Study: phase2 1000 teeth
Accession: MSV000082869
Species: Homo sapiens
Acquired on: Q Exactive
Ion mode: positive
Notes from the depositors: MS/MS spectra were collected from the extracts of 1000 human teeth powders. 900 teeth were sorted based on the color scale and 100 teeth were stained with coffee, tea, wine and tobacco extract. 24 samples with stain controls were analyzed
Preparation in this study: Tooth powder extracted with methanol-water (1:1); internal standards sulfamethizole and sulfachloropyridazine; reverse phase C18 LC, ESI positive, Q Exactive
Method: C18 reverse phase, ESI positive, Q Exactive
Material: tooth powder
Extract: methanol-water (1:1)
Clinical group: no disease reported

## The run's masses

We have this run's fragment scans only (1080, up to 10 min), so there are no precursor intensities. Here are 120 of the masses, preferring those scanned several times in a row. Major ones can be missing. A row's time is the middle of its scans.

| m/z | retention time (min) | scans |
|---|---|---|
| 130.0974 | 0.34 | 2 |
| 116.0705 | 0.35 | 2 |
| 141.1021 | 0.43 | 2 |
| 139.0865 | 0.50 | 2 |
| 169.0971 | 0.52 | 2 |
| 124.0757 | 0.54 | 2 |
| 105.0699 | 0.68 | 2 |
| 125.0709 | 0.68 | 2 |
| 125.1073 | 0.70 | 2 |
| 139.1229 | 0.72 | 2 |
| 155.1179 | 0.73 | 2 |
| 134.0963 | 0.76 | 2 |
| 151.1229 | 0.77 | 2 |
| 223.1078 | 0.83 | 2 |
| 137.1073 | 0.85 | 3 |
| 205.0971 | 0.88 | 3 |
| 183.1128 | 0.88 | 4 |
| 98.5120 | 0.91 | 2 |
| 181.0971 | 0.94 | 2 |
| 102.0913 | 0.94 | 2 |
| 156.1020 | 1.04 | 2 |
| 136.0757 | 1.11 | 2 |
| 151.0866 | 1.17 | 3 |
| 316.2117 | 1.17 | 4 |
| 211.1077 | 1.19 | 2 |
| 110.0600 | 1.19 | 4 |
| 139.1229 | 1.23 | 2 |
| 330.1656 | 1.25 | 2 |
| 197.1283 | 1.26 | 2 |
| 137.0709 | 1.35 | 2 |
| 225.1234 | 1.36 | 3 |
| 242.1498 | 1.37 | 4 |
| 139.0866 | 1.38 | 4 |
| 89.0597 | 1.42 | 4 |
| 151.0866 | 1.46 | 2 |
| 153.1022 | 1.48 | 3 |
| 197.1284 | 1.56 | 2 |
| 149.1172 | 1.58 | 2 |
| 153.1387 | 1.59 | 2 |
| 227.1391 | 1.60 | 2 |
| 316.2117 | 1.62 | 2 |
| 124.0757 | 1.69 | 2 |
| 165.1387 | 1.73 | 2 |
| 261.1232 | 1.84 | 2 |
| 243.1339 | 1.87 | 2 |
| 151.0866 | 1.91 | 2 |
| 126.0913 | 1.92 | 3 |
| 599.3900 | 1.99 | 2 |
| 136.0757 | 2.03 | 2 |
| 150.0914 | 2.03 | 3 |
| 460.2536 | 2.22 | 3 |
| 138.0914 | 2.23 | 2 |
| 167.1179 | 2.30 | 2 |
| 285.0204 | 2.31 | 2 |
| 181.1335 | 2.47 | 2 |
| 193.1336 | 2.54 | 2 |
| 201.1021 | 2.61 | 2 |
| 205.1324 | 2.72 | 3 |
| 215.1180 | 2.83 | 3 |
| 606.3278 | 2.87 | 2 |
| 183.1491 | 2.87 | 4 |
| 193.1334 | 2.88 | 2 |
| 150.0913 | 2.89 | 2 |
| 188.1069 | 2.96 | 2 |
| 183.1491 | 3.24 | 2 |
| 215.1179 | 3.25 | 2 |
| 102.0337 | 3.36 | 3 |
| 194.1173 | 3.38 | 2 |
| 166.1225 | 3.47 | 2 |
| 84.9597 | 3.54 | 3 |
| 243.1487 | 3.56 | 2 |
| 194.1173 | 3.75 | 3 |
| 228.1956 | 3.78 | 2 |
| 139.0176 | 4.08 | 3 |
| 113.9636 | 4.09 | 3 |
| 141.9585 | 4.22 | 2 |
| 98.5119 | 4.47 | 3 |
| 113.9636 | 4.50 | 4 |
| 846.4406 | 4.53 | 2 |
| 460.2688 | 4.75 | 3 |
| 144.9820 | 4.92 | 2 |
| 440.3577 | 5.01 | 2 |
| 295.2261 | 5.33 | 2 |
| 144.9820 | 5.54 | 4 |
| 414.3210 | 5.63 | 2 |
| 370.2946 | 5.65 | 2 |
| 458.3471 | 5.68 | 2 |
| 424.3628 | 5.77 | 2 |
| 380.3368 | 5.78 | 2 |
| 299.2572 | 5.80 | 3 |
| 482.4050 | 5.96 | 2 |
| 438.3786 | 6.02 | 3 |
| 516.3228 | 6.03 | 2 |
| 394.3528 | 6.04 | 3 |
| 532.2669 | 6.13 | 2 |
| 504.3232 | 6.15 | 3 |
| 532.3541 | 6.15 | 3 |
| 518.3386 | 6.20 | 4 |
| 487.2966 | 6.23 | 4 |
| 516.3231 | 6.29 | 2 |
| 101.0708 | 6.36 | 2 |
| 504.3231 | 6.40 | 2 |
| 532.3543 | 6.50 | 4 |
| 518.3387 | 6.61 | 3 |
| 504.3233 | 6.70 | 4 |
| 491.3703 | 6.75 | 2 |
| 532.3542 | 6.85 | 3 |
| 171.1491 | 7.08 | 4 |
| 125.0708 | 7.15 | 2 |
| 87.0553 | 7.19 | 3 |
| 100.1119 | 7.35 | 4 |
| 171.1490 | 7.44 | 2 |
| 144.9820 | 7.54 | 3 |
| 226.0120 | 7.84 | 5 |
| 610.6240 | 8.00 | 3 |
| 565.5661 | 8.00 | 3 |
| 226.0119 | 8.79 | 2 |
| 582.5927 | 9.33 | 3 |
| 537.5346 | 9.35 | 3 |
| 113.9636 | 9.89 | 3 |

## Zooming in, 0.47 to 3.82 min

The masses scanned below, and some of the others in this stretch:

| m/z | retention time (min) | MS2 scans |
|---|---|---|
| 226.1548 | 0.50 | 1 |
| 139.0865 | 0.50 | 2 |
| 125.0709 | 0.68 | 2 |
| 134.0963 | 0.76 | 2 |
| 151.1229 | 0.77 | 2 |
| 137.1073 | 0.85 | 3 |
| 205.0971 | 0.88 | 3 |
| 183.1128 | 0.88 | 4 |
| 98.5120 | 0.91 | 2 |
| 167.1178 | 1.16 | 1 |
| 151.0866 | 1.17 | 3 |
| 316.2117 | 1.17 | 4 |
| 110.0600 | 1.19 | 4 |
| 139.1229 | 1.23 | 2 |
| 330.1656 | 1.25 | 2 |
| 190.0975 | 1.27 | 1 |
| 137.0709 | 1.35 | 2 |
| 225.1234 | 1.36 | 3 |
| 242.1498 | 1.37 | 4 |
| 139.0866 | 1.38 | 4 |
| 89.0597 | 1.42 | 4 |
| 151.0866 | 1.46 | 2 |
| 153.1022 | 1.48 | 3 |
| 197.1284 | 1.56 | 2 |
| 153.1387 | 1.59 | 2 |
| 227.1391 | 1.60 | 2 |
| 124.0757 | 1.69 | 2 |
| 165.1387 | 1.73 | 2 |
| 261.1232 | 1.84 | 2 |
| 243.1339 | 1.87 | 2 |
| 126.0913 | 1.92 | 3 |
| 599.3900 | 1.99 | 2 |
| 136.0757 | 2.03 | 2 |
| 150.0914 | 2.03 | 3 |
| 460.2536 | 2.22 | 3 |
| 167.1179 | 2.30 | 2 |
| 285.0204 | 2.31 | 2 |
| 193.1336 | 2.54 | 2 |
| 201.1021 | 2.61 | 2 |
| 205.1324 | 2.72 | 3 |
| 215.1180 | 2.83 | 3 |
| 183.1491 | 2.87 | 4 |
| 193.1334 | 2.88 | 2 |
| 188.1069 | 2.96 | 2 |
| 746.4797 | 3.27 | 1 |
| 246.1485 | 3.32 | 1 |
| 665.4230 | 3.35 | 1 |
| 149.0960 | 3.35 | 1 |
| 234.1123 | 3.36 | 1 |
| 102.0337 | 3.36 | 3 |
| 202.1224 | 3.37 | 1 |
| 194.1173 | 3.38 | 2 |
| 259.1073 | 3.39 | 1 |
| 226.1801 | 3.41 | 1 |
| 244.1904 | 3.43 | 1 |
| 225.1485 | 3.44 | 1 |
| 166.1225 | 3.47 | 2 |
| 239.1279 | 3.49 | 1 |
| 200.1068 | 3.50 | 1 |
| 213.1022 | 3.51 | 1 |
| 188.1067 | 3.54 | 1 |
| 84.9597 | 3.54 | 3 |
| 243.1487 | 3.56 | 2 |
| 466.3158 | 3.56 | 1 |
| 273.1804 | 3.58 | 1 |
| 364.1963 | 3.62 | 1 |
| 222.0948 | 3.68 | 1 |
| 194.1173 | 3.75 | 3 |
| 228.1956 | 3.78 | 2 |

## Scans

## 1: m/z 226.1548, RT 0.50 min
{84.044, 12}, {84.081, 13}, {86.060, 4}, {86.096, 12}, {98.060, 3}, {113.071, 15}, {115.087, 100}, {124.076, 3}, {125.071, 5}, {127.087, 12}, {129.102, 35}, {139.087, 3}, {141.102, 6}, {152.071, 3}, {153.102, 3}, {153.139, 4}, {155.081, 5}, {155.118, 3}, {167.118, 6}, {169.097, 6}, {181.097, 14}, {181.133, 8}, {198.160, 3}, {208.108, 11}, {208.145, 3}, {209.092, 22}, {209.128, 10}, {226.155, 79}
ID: Ion C11H20N3O2+, likely [M+H]+ of C11H19N3O2; structure open.
Fragment ions: 226.155: precursor; 209.128: C11H17N2O2+ (loss of NH3); 181.133: C10H17N2O+ (loss of CH3NO); 181.097: C9H13N2O2+ (loss of C2H7N); 169.097: C8H13N2O2+ (loss of C3H7N); 167.118: C9H15N2O+ (loss of C2H5NO); 155.081: C7H11N2O2+ (loss of C4H9N); 153.139: C9H17N2+ (loss of C2H3NO2); 141.102: C7H13N2O+ (loss of C4H7NO); 129.102: C6H13N2O+ (loss of C5H7NO); 127.087: C6H11N2O+ (loss of C5H9NO); 125.071: C6H9N2O+; 115.087: C5H11N2O+; 113.071: C5H9N2O+; 86.096: C5H12N+; 84.081: C5H10N+; 84.044: C4H6NO+

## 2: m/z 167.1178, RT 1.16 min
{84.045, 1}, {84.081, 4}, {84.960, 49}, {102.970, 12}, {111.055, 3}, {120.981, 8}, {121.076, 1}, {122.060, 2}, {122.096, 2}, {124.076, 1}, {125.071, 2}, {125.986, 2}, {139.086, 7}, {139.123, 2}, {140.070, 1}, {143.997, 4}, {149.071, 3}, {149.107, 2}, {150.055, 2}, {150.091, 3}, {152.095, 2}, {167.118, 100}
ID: Ion formula probably C9H15N2O+. This ion alone may not settle the call.

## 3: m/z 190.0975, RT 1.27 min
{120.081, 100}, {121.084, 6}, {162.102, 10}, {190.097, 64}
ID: Ion C10H12N3O+, likely [M+H]+ of C10H11N3O; structure open. This scan alone may not settle the call.
Fragment ions: 190.097: precursor; 162.102: C9H12N3+ (loss of CO); 120.081: C8H10N+ (loss of C2H2N2O)
Chance of each structure for C10H11N3O [M+H]+: 2-amino-4-benzyl-1,4-dihydroimidazol-5-one, NC1=NC(Cc2ccccc2)C(=O)N1 12%; none of these 88%

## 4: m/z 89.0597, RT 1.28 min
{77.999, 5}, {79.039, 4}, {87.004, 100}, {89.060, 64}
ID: The ion is C4H9O2+. This scan alone may not settle the call.

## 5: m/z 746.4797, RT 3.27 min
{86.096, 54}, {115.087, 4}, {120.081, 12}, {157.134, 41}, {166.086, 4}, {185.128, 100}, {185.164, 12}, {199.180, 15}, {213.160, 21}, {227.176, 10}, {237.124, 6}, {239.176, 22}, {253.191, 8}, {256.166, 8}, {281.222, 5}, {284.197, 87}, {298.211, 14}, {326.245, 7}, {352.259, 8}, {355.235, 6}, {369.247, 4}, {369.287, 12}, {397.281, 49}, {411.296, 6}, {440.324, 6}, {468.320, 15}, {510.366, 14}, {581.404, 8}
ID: Ion C38H64N7O8+, likely [M+H]+ of C38H63N7O8; structure open. Class: Polypeptides.
Fragment ions: 510.366: C26H48N5O5+; 355.235: C17H31N4O4+; 352.259: C19H34N3O3+; 326.245: C17H32N3O3+; 298.211: C15H28N3O3+; 284.197: C14H26N3O3+; 281.222: C16H29N2O2+; 256.166: C12H22N3O3+; 253.191: C14H25N2O2+; 239.176: C13H23N2O2+; 237.124: C12H17N2O3+; 227.176: C12H23N2O2+; 213.160: C11H21N2O2+; 199.180: C11H23N2O+; 185.128: C9H17N2O2+; 166.086: C9H12NO2+; 157.134: C8H17N2O+; 120.081: C8H10N+; 115.087: C5H11N2O+; 86.096: C5H12N+

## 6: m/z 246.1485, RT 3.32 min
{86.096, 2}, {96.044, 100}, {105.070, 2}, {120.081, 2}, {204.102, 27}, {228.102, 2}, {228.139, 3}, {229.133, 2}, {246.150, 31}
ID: Ion C15H20NO2+, likely [M+H]+ of C15H19NO2; structure open.
Fragment ions: 246.150: precursor; 204.102: C12H14NO2+ (loss of C3H6); 96.044: C5H6NO+

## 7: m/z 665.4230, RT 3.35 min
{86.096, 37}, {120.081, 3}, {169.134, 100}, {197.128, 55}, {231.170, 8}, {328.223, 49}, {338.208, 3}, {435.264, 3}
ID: Ion C33H57N6O8+, likely [M+H]+ of C33H56N6O8; structure open. Class: Polypeptides.
Fragment ions: 328.223: C16H30N3O4+; 231.170: C11H23N2O3+; 197.128: C10H17N2O2+; 169.134: C9H17N2O+; 86.096: C5H12N+

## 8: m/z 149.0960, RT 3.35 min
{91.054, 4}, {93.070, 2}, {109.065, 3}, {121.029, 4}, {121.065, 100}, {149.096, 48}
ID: The ion is C10H13O+.
Fragment ions: 149.096: precursor; 121.065: C8H9O+ (loss of C2H4); 91.054: C7H7+ (loss of C3H6O)

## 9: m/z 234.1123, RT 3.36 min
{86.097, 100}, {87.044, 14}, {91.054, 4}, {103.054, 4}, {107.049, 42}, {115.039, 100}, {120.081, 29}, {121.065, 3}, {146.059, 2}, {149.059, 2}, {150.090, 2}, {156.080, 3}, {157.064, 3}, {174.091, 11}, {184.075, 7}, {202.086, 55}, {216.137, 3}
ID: The ion is C13H16NO3+.
Fragment ions: 202.086: C12H12NO2+ (loss of CH4O); 184.075: C12H10NO+; 174.091: C11H12NO+ (loss of C2H4O2); 120.081: C8H10N+; 115.039: C5H7O3+; 107.049: C7H7O+; 91.054: C7H7+; 87.044: C4H7O2+; 86.097: C5H12N+
Chance of each structure for C13H15NO3 [M+H]+: methyl 4-(2,3-dihydroindol-1-yl)-4-oxobutanoate, COC(=O)CCC(=O)N1CCc2ccccc21 18%; COC(=O)CCC(=O)NC=Cc1ccccc1 (in silico) 6%; none of these 76%

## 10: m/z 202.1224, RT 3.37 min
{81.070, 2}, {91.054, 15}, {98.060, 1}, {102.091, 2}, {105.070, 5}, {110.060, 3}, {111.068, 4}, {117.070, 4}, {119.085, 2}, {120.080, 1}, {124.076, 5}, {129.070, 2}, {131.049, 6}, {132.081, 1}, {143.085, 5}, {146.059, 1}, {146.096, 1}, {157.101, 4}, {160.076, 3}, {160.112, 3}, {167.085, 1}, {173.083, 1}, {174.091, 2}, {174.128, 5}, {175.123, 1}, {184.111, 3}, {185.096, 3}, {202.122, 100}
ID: The ion is C13H16NO+.
Fragment ions: 202.122: precursor; 185.096: C13H13O+ (loss of NH3); 184.111: C13H14N+ (loss of H2O); 174.128: C12H16N+ (loss of CO); 174.091: C11H12NO+ (loss of C2H4); 167.085: C13H11+ (loss of H2O + NH3); 160.112: C11H14N+ (loss of C2H2O); 160.076: C10H10NO+ (loss of C3H6); 157.101: C12H13+ (loss of CH3NO); 146.096: C10H12N+ (loss of C3H4O); 146.059: C9H8NO+ (loss of C4H8); 143.085: C11H11+ (loss of C2H5NO); 132.081: C9H10N+ (loss of C4H6O); 131.049: C9H7O+ (loss of C4H9N); 129.070: C10H9+ (loss of C3H7NO); 124.076: C7H10NO+ (loss of C6H6); 120.080: C8H10N+ (loss of C5H6O); 119.085: C9H11+ (loss of C4H5NO); 117.070: C9H9+ (loss of C4H7NO); 110.060: C6H8NO+ (loss of C7H8); 105.070: C8H9+ (loss of C5H7NO); 102.091: C5H12NO+; 98.060: C5H8NO+; 91.054: C7H7+; 81.070: C6H9+

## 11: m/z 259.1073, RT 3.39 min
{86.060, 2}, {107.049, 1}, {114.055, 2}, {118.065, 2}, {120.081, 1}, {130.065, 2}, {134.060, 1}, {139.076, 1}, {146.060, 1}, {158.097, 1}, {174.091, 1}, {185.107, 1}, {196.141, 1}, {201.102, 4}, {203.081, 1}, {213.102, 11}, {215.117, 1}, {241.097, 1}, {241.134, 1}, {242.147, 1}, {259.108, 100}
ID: The ion is C14H15N2O3+.
Fragment ions: 259.108: precursor; 241.097: C14H13N2O2+ (loss of H2O); 215.117: C13H15N2O+ (loss of CO2); 213.102: C13H13N2O+ (loss of CH2O2); 203.081: C11H11N2O2+ (loss of C3H4O); 201.102: C12H13N2O+ (loss of C2H2O2); 185.107: C12H13N2+ (loss of C2H2O3); 174.091: C11H12NO+ (loss of C3H3NO2); 158.097: C11H12N+; 146.060: C9H8NO+; 139.076: C8H11O2+; 134.060: C8H8NO+; 130.065: C9H8N+; 120.081: C8H10N+; 118.065: C8H8N+; 114.055: C5H8NO2+; 107.049: C7H7O+; 86.060: C4H8NO+

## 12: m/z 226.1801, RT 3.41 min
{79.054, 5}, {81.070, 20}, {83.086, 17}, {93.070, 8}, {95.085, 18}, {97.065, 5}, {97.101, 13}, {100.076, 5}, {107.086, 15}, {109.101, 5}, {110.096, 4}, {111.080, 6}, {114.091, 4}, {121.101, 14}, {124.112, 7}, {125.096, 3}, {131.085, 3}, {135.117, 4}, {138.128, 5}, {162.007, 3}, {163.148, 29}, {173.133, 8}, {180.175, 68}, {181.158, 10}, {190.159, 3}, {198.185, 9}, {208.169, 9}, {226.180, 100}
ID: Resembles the [M+H-H2O]+ spectrum of Brassylic acid (O=C(O)CCCCCCCCCCCC(=O)O, m/z 227.1642); the precursor differs by +HN -O. Ion formula C13H24NO2+. The link is tentative.
Fragment ions: 226.180: precursor; 208.169: C13H22NO+ (loss of H2O); 190.159: C13H20N+ (loss of 2 H2O); 181.158: C12H21O+ (loss of CH3NO); 180.175: C12H22N+ (loss of CH2O2); 173.133: C13H17+ (loss of 2 H2O + NH3); 163.148: C12H19+ (loss of CH5NO2); 138.128: C9H16N+ (loss of C4H8O2); 135.117: C10H15+ (loss of C3H9NO2); 131.085: C10H11+; 125.096: C8H13O+; 124.112: C8H14N+; 121.101: C9H13+; 114.091: C6H12NO+; 111.080: C7H11O+; 110.096: C7H12N+; 109.101: C8H13+; 107.086: C8H11+; 100.076: C5H10NO+; 97.101: C7H13+; 97.065: C6H9O+; 95.085: C7H11+; 93.070: C7H9+; 83.086: C6H11+; 81.070: C6H9+; 79.054: C6H7+

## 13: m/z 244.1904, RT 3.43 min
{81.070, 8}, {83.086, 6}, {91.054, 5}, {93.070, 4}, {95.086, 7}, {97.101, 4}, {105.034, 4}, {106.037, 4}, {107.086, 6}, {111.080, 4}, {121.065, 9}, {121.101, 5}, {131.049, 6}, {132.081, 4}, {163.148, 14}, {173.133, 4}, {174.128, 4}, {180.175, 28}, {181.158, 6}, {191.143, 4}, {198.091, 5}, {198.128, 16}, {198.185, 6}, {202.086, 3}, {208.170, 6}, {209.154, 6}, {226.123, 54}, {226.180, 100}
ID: Ion C13H26NO3+, likely [M+H]+ of C13H25NO3; structure open.
Fragment ions: 226.180: C13H24NO2+ (loss of H2O); 209.154: C13H21O2+ (loss of H2O + NH3); 208.170: C13H22NO+ (loss of 2 H2O); 198.185: C12H24NO+ (loss of CH2O2); 181.158: C12H21O+ (loss of CH5NO2); 180.175: C12H22N+ (loss of CH2O2 + H2O); 174.128: C12H16N+; 173.133: C13H17+; 163.148: C12H19+; 121.101: C9H13+; 121.065: C8H9O+; 107.086: C8H11+; 97.101: C7H13+; 95.086: C7H11+; 93.070: C7H9+; 91.054: C7H7+; 83.086: C6H11+; 81.070: C6H9+
Chance of each structure for C13H25NO3 [M+H]+: N-Undecanoylglycine, CCCCCCCCCCC(=O)NCC(=O)O 12%; 13-amino-13-oxotridecanoic acid, NC(=O)CCCCCCCCCCCC(=O)O (in silico) 11%; none of these 77%

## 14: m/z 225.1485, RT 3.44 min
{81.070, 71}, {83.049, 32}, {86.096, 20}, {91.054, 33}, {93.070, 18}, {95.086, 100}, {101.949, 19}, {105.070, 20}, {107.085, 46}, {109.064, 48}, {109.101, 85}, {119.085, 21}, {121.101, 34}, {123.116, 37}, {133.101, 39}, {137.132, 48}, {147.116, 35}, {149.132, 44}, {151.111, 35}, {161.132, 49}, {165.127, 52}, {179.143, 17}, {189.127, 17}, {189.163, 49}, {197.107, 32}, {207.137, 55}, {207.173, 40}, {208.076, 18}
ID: Precursor ion composition C13H21O3+; no structure assigned.
Fragment ions: 189.127: C13H17O+ (loss of 2 H2O); 179.143: C12H19O+ (loss of CH2O2); 165.127: C11H17O+ (loss of C2H4O2); 161.132: C12H17+ (loss of CH2O2 + H2O); 151.111: C10H15O+ (loss of C3H6O2); 149.132: C11H17+ (loss of C2H4O3); 147.116: C11H15+ (loss of C2H6O3); 137.132: C10H17+ (loss of C3H4O3); 133.101: C10H13+ (loss of C3H8O3); 123.116: C9H15+; 121.101: C9H13+; 119.085: C9H11+; 109.101: C8H13+; 109.064: C7H9O+; 107.085: C8H11+; 105.070: C8H9+; 95.086: C7H11+; 93.070: C7H9+; 91.054: C7H7+; 83.049: C5H7O+; 81.070: C6H9+

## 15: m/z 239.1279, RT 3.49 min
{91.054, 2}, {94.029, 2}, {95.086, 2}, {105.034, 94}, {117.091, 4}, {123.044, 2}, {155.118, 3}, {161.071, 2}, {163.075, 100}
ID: Ion C13H19O4+, likely [M+H]+ of C13H18O4; structure open. Class: Benzene and substituted derivatives.
Fragment ions: 163.075: C10H11O2+ (loss of C3H8O2); 117.091: C6H13O2+; 105.034: C7H5O+

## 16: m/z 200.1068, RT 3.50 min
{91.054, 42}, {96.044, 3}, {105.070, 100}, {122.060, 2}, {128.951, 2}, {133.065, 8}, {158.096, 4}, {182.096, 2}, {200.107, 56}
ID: The ion is C13H14NO+.
Fragment ions: 200.107: precursor; 133.065: C9H9O+ (loss of C4H5N); 105.070: C8H9+ (loss of C5H5NO); 91.054: C7H7+

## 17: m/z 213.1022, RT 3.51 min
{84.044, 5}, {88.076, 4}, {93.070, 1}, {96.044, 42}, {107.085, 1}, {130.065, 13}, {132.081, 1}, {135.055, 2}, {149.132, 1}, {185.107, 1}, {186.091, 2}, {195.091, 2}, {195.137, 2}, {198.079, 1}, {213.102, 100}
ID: The ion is C13H13N2O+.
Fragment ions: 213.102: precursor; 195.091: C13H11N2+ (loss of H2O); 186.091: C12H12NO+ (loss of HCN); 135.055: C7H7N2O+ (loss of C6H6); 130.065: C9H8N+ (loss of C4H5NO); 96.044: C5H6NO+; 84.044: C4H6NO+

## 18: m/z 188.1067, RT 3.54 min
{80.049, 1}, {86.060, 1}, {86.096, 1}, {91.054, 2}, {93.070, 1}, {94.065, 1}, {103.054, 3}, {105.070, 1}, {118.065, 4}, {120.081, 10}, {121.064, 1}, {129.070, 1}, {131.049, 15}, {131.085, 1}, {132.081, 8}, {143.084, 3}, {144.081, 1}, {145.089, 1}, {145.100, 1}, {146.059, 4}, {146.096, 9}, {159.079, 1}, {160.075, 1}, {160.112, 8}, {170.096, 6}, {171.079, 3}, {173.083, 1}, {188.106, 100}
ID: The ion is C12H14NO+.
Fragment ions: 188.106: precursor; 170.096: C12H12N+ (loss of H2O); 160.112: C11H14N+ (loss of CO); 160.075: C10H10NO+ (loss of C2H4); 146.096: C10H12N+ (loss of C2H2O); 146.059: C9H8NO+ (loss of C3H6); 145.100: C11H13+ (loss of HNCO); 144.081: C10H10N+ (loss of C2H4O); 132.081: C9H10N+ (loss of C3H4O); 131.085: C10H11+ (loss of C2H3NO); 131.049: C9H7O+ (loss of C3H7N); 129.070: C10H9+ (loss of C2H5NO); 121.064: C8H9O+ (loss of C4H5N); 120.081: C8H10N+ (loss of C4H4O); 118.065: C8H8N+ (loss of C4H6O); 105.070: C8H9+ (loss of C4H5NO); 103.054: C8H7+ (loss of C4H7NO); 94.065: C6H8N+ (loss of C6H6O); 93.070: C7H9+ (loss of C5H5NO); 91.054: C7H7+ (loss of C5H7NO); 86.060: C4H8NO+; 80.049: C5H6N+

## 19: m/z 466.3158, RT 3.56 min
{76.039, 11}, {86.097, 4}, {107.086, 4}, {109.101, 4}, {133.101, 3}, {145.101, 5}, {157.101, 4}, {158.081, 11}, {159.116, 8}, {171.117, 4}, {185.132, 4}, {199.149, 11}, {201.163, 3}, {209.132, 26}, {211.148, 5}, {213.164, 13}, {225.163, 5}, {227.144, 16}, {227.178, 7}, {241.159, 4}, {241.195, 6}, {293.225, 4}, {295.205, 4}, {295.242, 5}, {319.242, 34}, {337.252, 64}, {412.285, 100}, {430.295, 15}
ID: [M+H]+, C26H43NO6, CC(CCC(=O)NCC(=O)O)C1CCC2C3C(O)CC4CC(O)CCC4(C)C3CC(O)C12C, glycocholic acid [level 2]. Class: Lipids and lipid-like molecules > Steroids and steroid derivatives.
Fragment ions: 430.295: C26H40NO4+ (loss of 2 H2O); 412.285: C26H38NO3+ (loss of 3 H2O); 337.252: C24H33O+; 319.242: C24H31+; 241.195: C18H25+; 241.159: C17H21O+; 227.144: C16H19O+; 225.163: C17H21+; 213.164: C16H21+; 211.148: C16H19+; 209.132: C16H17+; 201.163: C15H21+; 199.149: C15H19+; 185.132: C14H17+; 171.117: C13H15+; 159.116: C12H15+; 158.081: C7H12NO3+ (piece *C(C)CCC(=O)NCC(=O)O); 157.101: C12H13+; 145.101: C11H13+; 133.101: C10H13+; 109.101: C8H13+; 107.086: C8H11+; 76.039: C2H6NO2+

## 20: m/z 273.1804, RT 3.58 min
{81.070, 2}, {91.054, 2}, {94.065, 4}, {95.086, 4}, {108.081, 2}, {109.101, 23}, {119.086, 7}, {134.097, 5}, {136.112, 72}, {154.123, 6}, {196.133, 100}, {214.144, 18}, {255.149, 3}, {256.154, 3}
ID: Ion C13H25N2O4+, likely [M+NH4]+ of C13H21NO4; structure open.
Fragment ions: 214.144: C11H20NO3+ (loss of C2H5NO); 196.133: C11H18NO2+ (loss of C2H7NO2); 154.123: C9H16NO+; 136.112: C9H14N+; 134.097: C9H12N+; 119.086: C9H11+; 109.101: C8H13+; 95.086: C7H11+; 94.065: C6H8N+

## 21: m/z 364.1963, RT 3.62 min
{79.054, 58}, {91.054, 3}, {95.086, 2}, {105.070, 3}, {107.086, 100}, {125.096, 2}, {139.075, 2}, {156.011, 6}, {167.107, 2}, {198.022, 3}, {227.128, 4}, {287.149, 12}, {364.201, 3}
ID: Ion C16H30NO8+, likely [M+NH4]+ of C16H26O8; structure open. Class: Carboxylic acids and derivatives.
Fragment ions: 287.149: C14H23O6+ (loss of C2H7NO2); 227.128: C12H19O4+; 107.086: C8H11+; 79.054: C6H7+
Chance of each structure for C16H26O8 [M+NH4]+: 3,6,8-triacetyloxyoctyl acetate, CC(=O)OCCC(CCC(CCOC(C)=O)OC(C)=O)OC(C)=O 20%; [6-acetyloxy-2,5-bis(acetyloxymethyl)hexyl] acetate, CC(=O)OCC(CCC(COC(C)=O)COC(C)=O)COC(C)=O 8%; 2,7,8-triacetyloxyoctyl acetate, CC(=O)OCC(CCCCC(COC(C)=O)OC(C)=O)OC(C)=O 4%; (3,5,6-triacetyloxy-2-methylheptyl) acetate, CC(=O)OCC(C)C(CC(OC(C)=O)C(C)OC(C)=O)OC(C)=O 4%; none of these 64%

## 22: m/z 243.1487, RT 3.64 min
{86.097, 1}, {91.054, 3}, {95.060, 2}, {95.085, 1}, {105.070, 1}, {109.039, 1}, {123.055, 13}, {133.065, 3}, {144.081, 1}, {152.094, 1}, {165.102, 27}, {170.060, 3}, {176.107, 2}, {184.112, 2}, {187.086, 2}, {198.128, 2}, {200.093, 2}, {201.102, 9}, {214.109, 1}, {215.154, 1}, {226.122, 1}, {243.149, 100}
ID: Ion C15H19N2O+, likely [M+H]+ of C15H18N2O; structure open.
Fragment ions: 243.149: precursor; 226.122: C15H16NO+ (loss of NH3); 201.102: C12H13N2O+ (loss of C3H6); 198.128: C14H16N+ (loss of CH3NO); 187.086: C11H11N2O+ (loss of C4H8); 184.112: C13H14N+ (loss of C2H5NO); 176.107: C11H14NO+ (loss of C4H5N); 170.060: C11H8NO+ (loss of C4H11N); 165.102: C9H13N2O+ (loss of C6H6); 144.081: C10H10N+ (loss of C5H9NO); 133.065: C9H9O+; 123.055: C6H7N2O+; 105.070: C8H9+; 95.060: C5H7N2+; 91.054: C7H7+

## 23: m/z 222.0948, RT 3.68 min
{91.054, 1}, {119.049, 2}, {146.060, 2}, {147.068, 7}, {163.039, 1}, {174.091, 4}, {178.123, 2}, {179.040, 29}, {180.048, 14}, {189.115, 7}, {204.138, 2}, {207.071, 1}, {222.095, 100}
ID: Ion C12H16NOS+, likely [M+H]+ of C12H15NOS; structure open.
Fragment ions: 222.095: precursor; 189.115: C12H15NO+•; 180.048: C9H10NOS+ (loss of C3H6); 179.040: C9H9NOS+•; 178.123: C11H16NO+ (loss of CS); 174.091: C11H12NO+ (loss of CH4S); 147.068: C9H9NO+•; 146.060: C9H8NO+ (loss of C3H8S); 119.049: C8H7O+; 91.054: C7H7+

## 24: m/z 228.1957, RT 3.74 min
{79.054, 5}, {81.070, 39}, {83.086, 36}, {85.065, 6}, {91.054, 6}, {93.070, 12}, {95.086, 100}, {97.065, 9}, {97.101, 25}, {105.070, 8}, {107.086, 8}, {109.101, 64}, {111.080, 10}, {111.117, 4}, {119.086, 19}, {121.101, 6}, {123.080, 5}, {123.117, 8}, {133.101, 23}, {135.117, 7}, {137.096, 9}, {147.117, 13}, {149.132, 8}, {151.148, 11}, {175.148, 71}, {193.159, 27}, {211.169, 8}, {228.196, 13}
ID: The ion is C13H26NO2+. Class: Fatty Acyls.
Fragment ions: 228.196: precursor; 211.169: C13H23O2+ (loss of NH3); 193.159: C13H21O+ (loss of H2O + NH3); 175.148: C13H19+ (loss of 2 H2O + NH3); 151.148: C11H19+ (loss of C2H7NO2); 149.132: C11H17+; 147.117: C11H15+; 135.117: C10H15+; 133.101: C10H13+; 123.117: C9H15+; 123.080: C8H11O+; 121.101: C9H13+; 119.086: C9H11+; 111.117: C8H15+; 111.080: C7H11O+; 109.101: C8H13+; 107.086: C8H11+; 105.070: C8H9+; 97.101: C7H13+; 97.065: C6H9O+; 95.086: C7H11+; 93.070: C7H9+; 91.054: C7H7+; 85.065: C5H9O+; 83.086: C6H11+; 81.070: C6H9+; 79.054: C6H7+

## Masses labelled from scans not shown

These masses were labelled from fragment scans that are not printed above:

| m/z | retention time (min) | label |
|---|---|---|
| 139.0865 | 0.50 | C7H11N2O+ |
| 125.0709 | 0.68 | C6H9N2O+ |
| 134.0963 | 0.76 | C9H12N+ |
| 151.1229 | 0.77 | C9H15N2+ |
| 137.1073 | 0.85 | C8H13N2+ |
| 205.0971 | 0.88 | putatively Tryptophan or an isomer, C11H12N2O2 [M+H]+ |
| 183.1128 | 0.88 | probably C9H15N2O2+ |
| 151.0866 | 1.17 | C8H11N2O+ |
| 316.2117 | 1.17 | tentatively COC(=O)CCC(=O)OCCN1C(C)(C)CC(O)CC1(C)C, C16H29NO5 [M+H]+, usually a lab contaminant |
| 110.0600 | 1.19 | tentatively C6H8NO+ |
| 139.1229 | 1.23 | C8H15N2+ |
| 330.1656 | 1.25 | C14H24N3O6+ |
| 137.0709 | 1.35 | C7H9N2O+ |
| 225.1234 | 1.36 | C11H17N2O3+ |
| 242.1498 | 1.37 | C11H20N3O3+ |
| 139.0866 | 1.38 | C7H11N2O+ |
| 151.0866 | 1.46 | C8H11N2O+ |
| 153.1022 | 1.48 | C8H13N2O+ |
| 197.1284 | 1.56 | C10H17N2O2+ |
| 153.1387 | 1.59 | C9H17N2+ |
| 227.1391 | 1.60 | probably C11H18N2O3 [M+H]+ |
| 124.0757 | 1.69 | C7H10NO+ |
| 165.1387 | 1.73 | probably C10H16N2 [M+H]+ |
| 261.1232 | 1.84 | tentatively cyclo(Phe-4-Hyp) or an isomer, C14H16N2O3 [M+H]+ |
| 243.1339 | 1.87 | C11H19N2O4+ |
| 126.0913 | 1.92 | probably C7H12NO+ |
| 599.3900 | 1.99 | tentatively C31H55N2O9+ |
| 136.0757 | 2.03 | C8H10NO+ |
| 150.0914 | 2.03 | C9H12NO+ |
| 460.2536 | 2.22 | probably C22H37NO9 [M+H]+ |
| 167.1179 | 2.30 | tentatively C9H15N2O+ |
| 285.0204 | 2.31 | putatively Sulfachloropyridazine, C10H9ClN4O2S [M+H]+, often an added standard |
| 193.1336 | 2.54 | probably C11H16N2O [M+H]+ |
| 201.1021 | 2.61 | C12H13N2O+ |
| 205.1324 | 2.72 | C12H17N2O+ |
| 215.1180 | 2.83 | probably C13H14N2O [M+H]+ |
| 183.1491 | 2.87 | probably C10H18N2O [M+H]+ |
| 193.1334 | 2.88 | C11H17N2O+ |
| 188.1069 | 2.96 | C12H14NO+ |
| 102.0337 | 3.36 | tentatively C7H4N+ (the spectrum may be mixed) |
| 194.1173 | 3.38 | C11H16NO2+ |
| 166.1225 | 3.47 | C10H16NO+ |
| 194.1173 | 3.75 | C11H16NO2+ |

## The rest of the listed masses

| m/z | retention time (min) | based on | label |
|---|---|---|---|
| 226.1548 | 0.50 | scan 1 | probably C11H19N3O2 [M+H]+ |
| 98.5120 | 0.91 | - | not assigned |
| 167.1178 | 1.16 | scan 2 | tentatively C9H15N2O+ |
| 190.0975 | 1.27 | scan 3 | probably C10H11N3O [M+H]+ |
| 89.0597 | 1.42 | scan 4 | probably C4H9O2+ |
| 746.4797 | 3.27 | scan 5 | probably C38H63N7O8 [M+H]+ |
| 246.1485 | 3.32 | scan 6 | probably C15H19NO2 [M+H]+ |
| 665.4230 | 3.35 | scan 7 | probably C33H56N6O8 [M+H]+ |
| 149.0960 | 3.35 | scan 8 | C10H13O+ |
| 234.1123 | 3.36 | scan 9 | C13H16NO3+ |
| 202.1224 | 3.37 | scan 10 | C13H16NO+ |
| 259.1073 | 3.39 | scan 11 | C14H15N2O3+ |
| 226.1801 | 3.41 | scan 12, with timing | probably [M+H-H2O]+ of the molecule that gives 244.1904 (C13H25NO3) |
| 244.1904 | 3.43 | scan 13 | probably C13H25NO3 [M+H]+ |
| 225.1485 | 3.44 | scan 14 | C13H21O3+ |
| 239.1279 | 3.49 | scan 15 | probably C13H18O4 [M+H]+ |
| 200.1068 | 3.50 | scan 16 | C13H14NO+ |
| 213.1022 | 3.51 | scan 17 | C13H13N2O+ |
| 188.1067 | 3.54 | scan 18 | C12H14NO+ |
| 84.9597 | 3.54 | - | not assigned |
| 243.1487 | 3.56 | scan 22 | probably C15H18N2O [M+H]+ |
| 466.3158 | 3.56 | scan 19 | putatively glycocholic acid, C26H43NO6 [M+H]+ |
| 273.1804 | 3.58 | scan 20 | probably C13H21NO4 [M+NH4]+ |
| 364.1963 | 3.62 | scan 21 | probably C16H26O8 [M+NH4]+ |
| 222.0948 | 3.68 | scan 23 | probably C12H15NOS [M+H]+ |
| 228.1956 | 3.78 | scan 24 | C13H26NO2+ |

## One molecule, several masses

- At 3.43 min, 2 masses probably come from one molecule, C13H25NO3: 244.1904 [M+H]+ and 226.1801 [M+H-H2O]+.